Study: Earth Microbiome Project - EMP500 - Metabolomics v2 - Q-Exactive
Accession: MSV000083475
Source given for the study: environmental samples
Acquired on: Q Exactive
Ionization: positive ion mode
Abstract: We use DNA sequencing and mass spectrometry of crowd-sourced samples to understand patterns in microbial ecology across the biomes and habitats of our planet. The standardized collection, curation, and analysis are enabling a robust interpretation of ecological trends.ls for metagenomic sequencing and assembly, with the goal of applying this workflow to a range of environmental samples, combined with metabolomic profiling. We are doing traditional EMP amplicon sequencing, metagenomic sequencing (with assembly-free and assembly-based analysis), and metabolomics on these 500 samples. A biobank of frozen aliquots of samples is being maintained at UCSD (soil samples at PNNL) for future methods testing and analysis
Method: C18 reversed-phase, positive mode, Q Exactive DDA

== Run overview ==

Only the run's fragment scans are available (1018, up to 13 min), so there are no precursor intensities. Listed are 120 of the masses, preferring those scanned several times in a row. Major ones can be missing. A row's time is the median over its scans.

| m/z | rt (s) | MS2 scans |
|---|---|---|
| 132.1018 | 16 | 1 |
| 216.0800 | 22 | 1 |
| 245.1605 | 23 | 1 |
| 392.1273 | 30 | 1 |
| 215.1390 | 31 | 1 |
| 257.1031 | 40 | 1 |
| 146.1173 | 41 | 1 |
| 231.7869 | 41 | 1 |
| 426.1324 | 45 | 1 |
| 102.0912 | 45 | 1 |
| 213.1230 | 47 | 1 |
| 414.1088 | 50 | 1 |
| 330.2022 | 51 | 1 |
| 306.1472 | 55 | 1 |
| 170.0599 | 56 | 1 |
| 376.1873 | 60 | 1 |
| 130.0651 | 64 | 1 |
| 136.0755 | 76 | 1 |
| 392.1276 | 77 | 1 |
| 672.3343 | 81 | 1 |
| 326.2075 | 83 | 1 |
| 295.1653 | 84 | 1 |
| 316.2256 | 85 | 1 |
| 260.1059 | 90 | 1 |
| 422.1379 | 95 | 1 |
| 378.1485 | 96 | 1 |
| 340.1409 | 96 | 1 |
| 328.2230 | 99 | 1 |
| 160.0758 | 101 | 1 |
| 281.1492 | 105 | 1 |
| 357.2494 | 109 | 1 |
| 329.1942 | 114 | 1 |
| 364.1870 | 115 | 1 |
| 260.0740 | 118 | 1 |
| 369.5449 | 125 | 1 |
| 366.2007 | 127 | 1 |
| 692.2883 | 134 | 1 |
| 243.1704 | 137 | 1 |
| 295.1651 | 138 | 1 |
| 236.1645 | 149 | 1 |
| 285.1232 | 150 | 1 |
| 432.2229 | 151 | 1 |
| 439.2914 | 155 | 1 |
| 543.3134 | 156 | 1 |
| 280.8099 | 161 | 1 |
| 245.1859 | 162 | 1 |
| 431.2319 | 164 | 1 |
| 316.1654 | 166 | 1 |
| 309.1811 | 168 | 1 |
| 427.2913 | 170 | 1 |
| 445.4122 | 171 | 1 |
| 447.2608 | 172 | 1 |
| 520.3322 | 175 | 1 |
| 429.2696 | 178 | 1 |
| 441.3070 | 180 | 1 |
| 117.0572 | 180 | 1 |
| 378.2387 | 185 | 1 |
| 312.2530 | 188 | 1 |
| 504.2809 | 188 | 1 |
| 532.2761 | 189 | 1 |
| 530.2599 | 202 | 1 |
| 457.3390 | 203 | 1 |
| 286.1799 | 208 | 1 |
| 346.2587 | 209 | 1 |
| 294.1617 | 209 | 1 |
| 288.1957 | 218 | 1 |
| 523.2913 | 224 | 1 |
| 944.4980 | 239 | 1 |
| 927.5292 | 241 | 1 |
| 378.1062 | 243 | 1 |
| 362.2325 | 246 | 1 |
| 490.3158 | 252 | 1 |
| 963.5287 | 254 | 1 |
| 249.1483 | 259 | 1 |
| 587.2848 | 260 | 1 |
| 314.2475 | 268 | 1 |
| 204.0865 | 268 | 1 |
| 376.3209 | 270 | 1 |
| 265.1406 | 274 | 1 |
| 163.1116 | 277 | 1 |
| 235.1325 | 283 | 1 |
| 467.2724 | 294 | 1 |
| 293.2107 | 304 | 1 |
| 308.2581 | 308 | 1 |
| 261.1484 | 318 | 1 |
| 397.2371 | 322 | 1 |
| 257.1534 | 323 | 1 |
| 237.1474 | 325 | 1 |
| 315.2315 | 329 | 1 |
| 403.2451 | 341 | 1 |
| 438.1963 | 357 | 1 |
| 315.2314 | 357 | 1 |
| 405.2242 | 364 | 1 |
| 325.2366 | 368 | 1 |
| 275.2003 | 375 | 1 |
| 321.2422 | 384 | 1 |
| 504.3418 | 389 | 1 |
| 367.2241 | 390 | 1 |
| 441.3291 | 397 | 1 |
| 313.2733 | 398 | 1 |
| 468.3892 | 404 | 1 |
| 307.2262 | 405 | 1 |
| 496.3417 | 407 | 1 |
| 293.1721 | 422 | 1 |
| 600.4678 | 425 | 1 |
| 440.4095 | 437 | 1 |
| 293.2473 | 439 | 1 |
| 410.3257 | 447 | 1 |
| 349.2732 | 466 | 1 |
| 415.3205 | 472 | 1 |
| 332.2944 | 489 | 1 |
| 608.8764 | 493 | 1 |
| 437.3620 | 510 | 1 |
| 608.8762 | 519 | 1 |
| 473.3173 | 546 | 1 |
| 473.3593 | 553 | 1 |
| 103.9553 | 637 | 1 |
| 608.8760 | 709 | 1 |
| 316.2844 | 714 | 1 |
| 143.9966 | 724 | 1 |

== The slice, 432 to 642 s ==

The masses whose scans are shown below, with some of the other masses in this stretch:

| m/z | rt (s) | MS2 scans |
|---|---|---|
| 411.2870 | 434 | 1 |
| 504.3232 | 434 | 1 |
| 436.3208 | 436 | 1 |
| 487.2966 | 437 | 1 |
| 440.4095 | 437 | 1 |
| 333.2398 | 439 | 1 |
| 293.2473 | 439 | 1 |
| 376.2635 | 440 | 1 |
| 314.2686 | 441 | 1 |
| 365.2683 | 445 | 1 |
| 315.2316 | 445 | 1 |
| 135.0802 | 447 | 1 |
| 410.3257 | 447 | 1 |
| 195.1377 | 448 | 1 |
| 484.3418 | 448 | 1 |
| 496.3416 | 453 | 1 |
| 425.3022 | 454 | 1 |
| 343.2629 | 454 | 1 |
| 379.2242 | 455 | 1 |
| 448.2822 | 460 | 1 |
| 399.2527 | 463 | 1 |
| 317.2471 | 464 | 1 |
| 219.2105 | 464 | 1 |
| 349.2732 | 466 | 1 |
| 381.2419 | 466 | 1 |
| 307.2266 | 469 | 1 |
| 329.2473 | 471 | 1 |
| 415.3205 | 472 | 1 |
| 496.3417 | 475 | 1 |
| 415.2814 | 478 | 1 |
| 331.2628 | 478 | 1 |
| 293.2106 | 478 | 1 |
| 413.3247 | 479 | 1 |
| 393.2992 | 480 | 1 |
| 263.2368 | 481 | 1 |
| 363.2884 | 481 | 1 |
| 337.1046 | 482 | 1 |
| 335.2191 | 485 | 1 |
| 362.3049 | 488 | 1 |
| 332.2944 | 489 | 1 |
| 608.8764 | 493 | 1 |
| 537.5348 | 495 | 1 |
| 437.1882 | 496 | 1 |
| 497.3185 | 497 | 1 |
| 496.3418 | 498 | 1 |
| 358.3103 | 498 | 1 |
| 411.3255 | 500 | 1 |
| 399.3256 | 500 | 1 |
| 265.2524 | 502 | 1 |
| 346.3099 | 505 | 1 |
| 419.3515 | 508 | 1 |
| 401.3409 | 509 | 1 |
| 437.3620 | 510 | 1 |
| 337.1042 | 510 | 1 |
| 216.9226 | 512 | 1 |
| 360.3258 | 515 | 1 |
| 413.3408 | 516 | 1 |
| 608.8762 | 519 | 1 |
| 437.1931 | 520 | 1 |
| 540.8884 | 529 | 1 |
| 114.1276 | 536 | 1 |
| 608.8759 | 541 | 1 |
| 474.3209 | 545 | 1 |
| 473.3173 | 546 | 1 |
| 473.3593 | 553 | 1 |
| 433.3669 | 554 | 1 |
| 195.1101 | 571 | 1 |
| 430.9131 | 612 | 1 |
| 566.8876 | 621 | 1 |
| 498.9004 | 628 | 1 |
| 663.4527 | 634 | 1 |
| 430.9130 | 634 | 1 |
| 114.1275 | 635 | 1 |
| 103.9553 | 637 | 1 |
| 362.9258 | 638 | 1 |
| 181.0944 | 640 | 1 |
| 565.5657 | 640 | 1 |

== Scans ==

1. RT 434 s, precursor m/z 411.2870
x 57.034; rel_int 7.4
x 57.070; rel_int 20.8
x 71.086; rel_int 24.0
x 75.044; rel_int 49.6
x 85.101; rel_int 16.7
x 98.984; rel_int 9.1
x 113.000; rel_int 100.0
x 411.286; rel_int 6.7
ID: [M+H]+ of C20H43O6P; a weak lead is mlpa(O-16:0), CCCCCCCCCCCCCCCCOCC(O)COP(=O)(O)OC or something close to it.

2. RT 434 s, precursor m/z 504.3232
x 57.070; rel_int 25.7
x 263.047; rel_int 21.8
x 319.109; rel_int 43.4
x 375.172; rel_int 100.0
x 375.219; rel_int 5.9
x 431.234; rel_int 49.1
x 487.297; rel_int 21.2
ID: Neutral losses: NH3 to 487.297. Tentatively CC(C)(C)c1cc2c(c(C(C)(C)C)c1)OP(=O)(O)Oc1c(cc(C(C)(C)C)cc1C(C)(C)C)C2 (C29H43O4P, [M+NH4]+).
Candidates for C29H43O4P [M+NH4]+, with the chance of each: CC(C)(C)c1cc2c(c(C(C)(C)C)c1)OP(=O)(O)Oc1c(cc(C(C)(C)C)cc1C(C)(C)C)C2, p=0.62 | other, p=0.38

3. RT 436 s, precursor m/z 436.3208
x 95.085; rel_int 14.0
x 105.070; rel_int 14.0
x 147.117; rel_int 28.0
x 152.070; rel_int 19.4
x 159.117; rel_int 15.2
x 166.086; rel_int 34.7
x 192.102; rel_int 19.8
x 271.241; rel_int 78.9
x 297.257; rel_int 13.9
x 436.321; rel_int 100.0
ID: Best ion formula, uncertain: C29H42NO2+. May be an in-source fragment.

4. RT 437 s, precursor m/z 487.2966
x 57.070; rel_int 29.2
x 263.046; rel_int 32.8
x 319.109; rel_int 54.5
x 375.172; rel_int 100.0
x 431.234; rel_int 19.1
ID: Comes out with scan 2, and the two masses fit one molecule, C29H43O4P, as [M+NH4]+ there and [M+H]+ here. Neutral losses: C4H8 to 431.234. Tentatively CC(C)(C)c1cc2c(c(C(C)(C)C)c1)OP(=O)(O)Oc1c(cc(C(C)(C)C)cc1C(C)(C)C)C2 (C29H43O4P, [M+H]+).
Candidates for C29H43O4P [M+H]+, with the chance of each: CC(C)(C)c1cc2c(c(C(C)(C)C)c1)OP(=O)(O)Oc1c(cc(C(C)(C)C)cc1C(C)(C)C)C2, p=0.54 | CC(C)(C)c1ccc2c(C(C)(C)C)c1Cc1c(C(C)(C)C)ccc(c1C(C)(C)C)OP(=O)(O)O2, p=0.04 | COP1(=O)Oc2c(cc(C(C)(C)C)cc2C(C)(C)C)-c2cc(C(C)(C)C)cc(C(C)(C)C)c2O1, p=0.04 | CC(C)(C)c1cc2c(c(C(C)(C)C)c1)Cc1c(cc(C(C)(C)C)cc1C(C)(C)C)OP(=O)(O)O2, p=0.04 | other, p=0.34

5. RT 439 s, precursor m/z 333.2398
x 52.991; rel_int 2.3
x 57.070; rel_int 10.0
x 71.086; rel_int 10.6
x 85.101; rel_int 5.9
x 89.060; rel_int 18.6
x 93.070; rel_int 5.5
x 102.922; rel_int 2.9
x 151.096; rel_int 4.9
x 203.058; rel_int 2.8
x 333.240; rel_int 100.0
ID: Tentatively the lipid FA 18:2;O methyl ester (C19H34O3, [M+Na]+). Another ion of the same compound would help confirm this.

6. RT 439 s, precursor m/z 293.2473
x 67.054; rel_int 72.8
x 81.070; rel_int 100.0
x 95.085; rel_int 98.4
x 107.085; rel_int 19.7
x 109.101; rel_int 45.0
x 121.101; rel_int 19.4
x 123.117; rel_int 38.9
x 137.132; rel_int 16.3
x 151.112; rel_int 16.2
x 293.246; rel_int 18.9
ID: Tentatively the lipid FA 18:3 methyl ester (C19H32O2, [M+H]+).

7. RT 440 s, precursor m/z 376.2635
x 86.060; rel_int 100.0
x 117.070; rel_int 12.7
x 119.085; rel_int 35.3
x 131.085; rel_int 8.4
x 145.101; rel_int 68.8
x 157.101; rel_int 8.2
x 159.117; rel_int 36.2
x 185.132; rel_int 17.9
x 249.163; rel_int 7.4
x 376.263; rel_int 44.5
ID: Best ion formula, uncertain: C26H34NO+.

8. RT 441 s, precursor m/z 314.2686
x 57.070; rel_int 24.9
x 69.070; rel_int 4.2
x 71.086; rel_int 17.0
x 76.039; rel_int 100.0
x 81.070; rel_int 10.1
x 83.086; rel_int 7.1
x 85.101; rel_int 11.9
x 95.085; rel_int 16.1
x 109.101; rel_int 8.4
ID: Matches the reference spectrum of N-palmitoylglycine. Formula C18H35NO3, ion [M+H]+, structure CCCCCCCCCCCCCCCC(=O)NCC(=O)O. Chain isomers are possible.

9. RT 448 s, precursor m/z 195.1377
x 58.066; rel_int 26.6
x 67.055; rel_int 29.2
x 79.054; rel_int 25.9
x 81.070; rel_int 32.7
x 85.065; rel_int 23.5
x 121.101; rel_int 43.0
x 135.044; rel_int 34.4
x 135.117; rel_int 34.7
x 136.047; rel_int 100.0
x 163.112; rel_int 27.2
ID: Neutral losses: CH4O to 163.112, C2H4O2 to 135.117. Composition C12H19O2+; not identified further.
Candidates for C12H18O2 [M+H]+, with the chance of each: C=C(C)C1CC=C(C)C(OC(C)=O)C1, p=0.06 | O=C(O)CC1CC2CC1C1CCCC21, p=0.03 | O=C1CC2CC3CCCCC3CC2O1, p=0.03 | other, p=0.88

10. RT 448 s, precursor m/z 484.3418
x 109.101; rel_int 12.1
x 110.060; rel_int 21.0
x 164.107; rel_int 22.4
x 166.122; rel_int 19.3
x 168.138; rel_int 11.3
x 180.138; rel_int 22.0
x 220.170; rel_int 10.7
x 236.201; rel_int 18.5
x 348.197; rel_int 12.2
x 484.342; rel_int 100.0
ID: Ion C30H46NO4+, likely [M+H]+ of C30H45NO4; structure open. Likely class: Prenol lipids.
Candidates for C30H45NO4 [M+H]+, with the chance of each: CC(=CCCC1=CCN(CCC(C)C)C1=O)CCC=C(C)CCCC(C)C=C1OC(=O)C(C)=C1O, p=0.44 | Sarcotrine D, CC(=CC=CC(C)CCC=C(C)CC1OC(=O)C(C)=C1O)CCCC1=CC(=O)N(CCC(C)C)C1, p=0.08 | Sarcotrine C, CCC(C)CN1CC=C(CCCC(C)=CC=CC(C)CCC=C(C)CC2OC(=O)C(C)=C2O)C1=O, p=0.04 | other, p=0.44

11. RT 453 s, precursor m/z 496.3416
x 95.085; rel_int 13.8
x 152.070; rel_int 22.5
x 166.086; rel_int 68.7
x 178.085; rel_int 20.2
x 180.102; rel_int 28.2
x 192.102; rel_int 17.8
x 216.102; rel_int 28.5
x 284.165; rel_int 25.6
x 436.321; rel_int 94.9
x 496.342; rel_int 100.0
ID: Composition C31H46NO4+; not identified further.

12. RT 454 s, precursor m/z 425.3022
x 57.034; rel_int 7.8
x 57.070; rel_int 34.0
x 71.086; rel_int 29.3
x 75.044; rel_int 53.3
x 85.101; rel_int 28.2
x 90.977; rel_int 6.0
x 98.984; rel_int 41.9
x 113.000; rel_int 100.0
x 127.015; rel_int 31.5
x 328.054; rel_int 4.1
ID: Ion C21H46O6P+, likely [M+H]+ of C21H45O6P; structure open.
Candidates for C21H45O6P [M+H]+, with the chance of each: CCCCCCCCCCCCCCCCCOCC(O)COP(=O)(O)OC (in silico), p=0.15 | COP(=O)(O)OCC(O)COCCCCCCCCCCCCCCC(C)C (in silico), p=0.03 | CCCCCCCC(C)CCCCCCCCOCC(O)COP(=O)(O)OC (in silico), p=0.03 | other, p=0.79

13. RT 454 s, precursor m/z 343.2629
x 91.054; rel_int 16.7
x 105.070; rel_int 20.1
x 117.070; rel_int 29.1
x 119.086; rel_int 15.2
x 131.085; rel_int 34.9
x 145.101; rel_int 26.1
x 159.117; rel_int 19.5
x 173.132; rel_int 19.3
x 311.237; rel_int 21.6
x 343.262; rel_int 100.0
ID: Composition C23H35O2+; not identified further.

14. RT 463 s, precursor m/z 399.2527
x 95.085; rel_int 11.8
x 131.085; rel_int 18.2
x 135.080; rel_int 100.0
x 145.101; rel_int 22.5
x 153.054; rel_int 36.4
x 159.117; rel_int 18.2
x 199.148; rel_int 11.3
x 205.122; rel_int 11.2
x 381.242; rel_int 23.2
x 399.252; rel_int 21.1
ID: Ion C25H35O4+, likely [M+H]+ of C25H34O4; structure open.

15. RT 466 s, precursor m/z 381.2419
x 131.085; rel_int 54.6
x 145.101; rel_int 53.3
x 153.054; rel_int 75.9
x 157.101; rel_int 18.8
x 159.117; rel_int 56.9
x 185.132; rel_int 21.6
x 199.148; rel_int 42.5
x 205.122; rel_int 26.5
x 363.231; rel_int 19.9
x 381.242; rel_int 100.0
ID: Appears at about the same time as scan 14, and together they fit one molecule, C25H34O4, as [M+H]+ there and [M+H-H2O]+ here. That would make the ion C25H33O3+.

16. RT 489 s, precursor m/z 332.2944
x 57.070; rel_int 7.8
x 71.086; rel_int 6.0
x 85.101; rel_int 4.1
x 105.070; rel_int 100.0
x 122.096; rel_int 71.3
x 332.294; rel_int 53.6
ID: Ion C22H38NO+, likely [M+H]+ of C22H37NO; structure open. Likely class: Fatty Acyls.

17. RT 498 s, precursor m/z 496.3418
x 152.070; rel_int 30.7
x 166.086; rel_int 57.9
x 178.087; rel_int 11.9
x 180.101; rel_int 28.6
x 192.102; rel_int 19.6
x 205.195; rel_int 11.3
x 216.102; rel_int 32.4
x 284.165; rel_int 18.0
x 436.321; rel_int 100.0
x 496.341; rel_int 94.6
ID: Composition C31H46NO4+; not identified further.

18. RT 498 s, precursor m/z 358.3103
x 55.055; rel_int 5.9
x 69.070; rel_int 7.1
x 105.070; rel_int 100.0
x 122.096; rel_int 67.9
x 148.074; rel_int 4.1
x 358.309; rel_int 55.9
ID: Ion C24H40NO+, likely [M+H]+ of C24H39NO; structure open.

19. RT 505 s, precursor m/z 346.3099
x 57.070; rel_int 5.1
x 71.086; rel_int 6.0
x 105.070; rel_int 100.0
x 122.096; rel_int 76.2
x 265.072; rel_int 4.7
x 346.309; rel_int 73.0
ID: Ion C23H40NO+, likely [M+H]+ of C23H39NO; structure open.
Candidates for C23H39NO [M+H]+, with the chance of each: N-(2-phenylethyl)pentadecanamide, CCCCCCCCCCCCCCC(=O)NCCc1ccccc1, p=0.05 | other, p=0.95

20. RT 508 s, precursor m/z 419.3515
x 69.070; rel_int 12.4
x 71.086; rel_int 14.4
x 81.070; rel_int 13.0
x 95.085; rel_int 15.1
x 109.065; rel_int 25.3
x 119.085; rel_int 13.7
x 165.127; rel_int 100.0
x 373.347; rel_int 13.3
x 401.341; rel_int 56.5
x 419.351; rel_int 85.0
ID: Composition C27H47O3+; not identified further.

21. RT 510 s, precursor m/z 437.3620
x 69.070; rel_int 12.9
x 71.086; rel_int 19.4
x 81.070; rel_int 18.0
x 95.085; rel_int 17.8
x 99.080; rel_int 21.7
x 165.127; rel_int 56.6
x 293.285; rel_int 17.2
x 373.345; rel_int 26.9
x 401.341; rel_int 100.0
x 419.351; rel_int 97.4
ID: Composition C27H49O4+; not identified further.

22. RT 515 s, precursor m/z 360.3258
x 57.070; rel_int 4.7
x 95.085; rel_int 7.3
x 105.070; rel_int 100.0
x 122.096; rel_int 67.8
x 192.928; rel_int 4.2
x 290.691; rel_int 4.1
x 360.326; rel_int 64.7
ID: Ion C24H42NO+, likely [M+H]+ of C24H41NO; structure open.

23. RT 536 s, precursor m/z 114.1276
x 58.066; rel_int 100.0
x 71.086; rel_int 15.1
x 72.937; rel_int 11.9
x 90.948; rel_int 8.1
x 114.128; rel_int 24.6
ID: Composition C7H16N+; not identified further.

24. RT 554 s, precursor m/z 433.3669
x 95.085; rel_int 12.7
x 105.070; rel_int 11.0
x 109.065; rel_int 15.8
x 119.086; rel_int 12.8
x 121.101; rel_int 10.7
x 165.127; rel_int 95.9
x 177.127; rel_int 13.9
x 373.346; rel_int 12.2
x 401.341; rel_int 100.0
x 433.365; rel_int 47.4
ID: Best ion formula, uncertain: C28H49O3+.

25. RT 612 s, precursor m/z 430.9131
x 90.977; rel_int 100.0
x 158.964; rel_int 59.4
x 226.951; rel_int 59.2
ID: Reads as salt cluster ion.

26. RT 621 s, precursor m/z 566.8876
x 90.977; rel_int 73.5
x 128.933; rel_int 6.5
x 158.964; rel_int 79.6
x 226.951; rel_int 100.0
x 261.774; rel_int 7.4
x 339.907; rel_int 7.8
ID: Reads as salt cluster ion.

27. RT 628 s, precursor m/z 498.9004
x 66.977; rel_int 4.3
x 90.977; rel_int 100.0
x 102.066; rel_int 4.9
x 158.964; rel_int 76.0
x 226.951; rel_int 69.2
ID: Reads as salt cluster ion.

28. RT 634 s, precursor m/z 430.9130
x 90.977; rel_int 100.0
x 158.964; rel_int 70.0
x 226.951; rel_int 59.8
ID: Reads as salt cluster ion.

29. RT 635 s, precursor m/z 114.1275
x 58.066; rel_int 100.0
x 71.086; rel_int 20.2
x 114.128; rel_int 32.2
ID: Neutral losses: C4H8 to 58.066. Ion C7H16N+, likely [M+H]+ of C7H15N; structure open.

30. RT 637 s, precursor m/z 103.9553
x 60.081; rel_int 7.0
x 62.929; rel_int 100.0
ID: Reads as inorganic or metal-containing ion.

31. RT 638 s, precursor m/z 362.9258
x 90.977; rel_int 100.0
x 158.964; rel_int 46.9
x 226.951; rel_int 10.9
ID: Reads as salt cluster ion.

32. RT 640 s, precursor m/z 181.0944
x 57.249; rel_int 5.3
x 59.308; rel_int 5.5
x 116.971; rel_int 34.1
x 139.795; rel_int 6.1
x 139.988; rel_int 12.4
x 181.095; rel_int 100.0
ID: Composition C7H14N2NaO2+; not identified further. A better scan would help confirm this.

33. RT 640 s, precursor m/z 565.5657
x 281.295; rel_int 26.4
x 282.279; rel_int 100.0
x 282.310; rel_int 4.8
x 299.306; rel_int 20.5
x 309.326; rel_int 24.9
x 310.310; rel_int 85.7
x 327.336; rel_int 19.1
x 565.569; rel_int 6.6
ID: Likely N-[2-(hexadecanoylamino)ethyl]octadecanamide, CCCCCCCCCCCCCCCCCC(=O)NCCNC(=O)CCCCCCCCCCCCCCC or a close isomer (C36H72N2O2, [M+H]+).

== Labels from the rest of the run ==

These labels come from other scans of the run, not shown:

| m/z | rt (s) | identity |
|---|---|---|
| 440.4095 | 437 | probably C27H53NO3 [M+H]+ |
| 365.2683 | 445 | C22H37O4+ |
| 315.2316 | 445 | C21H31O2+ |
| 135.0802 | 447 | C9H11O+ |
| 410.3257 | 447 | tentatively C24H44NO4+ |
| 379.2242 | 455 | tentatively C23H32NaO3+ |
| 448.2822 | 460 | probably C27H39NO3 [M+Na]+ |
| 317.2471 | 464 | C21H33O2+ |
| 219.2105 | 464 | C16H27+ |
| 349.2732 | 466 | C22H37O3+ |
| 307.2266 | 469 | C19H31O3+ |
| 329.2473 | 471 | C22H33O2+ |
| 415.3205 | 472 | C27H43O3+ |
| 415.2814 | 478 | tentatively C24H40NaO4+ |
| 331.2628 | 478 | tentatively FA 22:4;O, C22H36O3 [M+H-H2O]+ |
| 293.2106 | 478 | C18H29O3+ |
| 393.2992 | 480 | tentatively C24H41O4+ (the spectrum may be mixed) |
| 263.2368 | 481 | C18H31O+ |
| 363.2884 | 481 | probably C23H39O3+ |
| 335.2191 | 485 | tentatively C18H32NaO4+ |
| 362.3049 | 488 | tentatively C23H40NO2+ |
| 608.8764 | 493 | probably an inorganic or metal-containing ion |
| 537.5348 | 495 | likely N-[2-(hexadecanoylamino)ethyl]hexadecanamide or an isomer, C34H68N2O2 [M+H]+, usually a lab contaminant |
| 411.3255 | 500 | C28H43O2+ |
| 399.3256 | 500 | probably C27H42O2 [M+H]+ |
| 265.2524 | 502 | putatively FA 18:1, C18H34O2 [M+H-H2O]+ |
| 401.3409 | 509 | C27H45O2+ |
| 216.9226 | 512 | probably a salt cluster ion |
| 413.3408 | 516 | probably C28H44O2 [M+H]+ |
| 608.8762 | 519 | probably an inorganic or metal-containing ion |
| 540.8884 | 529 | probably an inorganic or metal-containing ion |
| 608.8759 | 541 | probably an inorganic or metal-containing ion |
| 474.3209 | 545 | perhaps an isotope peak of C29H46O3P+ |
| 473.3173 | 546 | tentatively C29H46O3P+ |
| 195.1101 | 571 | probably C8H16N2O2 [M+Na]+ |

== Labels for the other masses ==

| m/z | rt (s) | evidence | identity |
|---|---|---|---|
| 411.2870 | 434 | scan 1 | tentatively mlpa(O-16:0) or an isomer, C20H43O6P [M+H]+ |
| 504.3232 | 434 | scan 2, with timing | probably [M+NH4]+ of the molecule that gives 487.2966 (C29H43O4P), usually a lab contaminant |
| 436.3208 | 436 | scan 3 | tentatively C29H42NO2+ |
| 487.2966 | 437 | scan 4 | tentatively CC(C)(C)c1cc2c(c(C(C)(C)C)c1)OP(=O)(O)Oc1c(cc(C(C)(C)C)cc1C(C)(C)C)C2, C29H43O4P [M+H]+, usually a lab contaminant |
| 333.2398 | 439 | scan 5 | tentatively FA 18:2;O methyl ester, C19H34O3 [M+Na]+ |
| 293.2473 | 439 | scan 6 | tentatively FA 18:3 methyl ester, C19H32O2 [M+H]+ |
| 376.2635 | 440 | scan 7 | tentatively C26H34NO+ |
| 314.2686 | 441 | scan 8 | putatively N-palmitoylglycine or an isomer, C18H35NO3 [M+H]+ |
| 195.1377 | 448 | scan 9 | C12H19O2+ |
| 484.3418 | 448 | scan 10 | probably C30H45NO4 [M+H]+ |
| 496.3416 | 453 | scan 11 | C31H46NO4+ |
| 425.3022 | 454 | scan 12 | probably C21H45O6P [M+H]+ |
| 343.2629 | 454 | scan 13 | C23H35O2+ |
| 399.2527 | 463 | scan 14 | probably C25H34O4 [M+H]+ |
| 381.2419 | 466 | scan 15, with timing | probably [M+H-H2O]+ of the molecule that gives 399.2527 (C25H34O4) |
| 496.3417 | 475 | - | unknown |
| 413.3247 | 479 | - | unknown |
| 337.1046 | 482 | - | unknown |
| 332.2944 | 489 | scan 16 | probably C22H37NO [M+H]+ |
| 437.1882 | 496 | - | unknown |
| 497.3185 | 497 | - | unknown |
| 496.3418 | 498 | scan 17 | C31H46NO4+ |
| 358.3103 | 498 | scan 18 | probably C24H39NO [M+H]+ |
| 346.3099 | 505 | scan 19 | probably C23H39NO [M+H]+ |
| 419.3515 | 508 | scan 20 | C27H47O3+ |
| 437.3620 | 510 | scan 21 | C27H49O4+ |
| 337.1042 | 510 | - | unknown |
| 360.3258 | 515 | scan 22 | probably C24H41NO [M+H]+ |
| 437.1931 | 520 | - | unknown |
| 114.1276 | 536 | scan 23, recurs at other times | C7H16N+ (perhaps background, or a peak's tail) |
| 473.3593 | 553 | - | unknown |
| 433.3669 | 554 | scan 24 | tentatively C28H49O3+ |
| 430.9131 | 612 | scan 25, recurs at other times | probably a salt cluster ion (perhaps background, or a peak's tail) |
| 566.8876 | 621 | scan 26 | probably a salt cluster ion |
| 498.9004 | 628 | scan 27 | probably a salt cluster ion |
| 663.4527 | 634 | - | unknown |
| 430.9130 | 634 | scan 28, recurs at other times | probably a salt cluster ion (perhaps background, or a peak's tail) |
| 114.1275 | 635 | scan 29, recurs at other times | probably C7H15N [M+H]+ (perhaps background, or a peak's tail) |
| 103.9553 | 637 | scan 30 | probably an inorganic or metal-containing ion |
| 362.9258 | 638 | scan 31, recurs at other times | probably a salt cluster ion (perhaps background, or a peak's tail) |
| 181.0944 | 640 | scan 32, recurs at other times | probably C7H14N2NaO2+ (perhaps background, or a peak's tail) |
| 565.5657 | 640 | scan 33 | likely N-[2-(hexadecanoylamino)ethyl]octadecanamide or an isomer, C36H72N2O2 [M+H]+, usually a lab contaminant |

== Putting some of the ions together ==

- At 437 s, 2 masses probably come from one molecule, tentatively CC(C)(C)c1cc2c(c(C(C)(C)C)c1)OP(=O)(O)Oc1c(cc(C(C)(C)C)cc1C(C)(C)C)C2 (C29H43O4P), usually a lab contaminant: 487.2966 [M+H]+ and 504.3232 [M+NH4]+.
- At 463 s, 2 masses probably come from one molecule, C25H34O4: 399.2527 [M+H]+ and 381.2419 [M+H-H2O]+.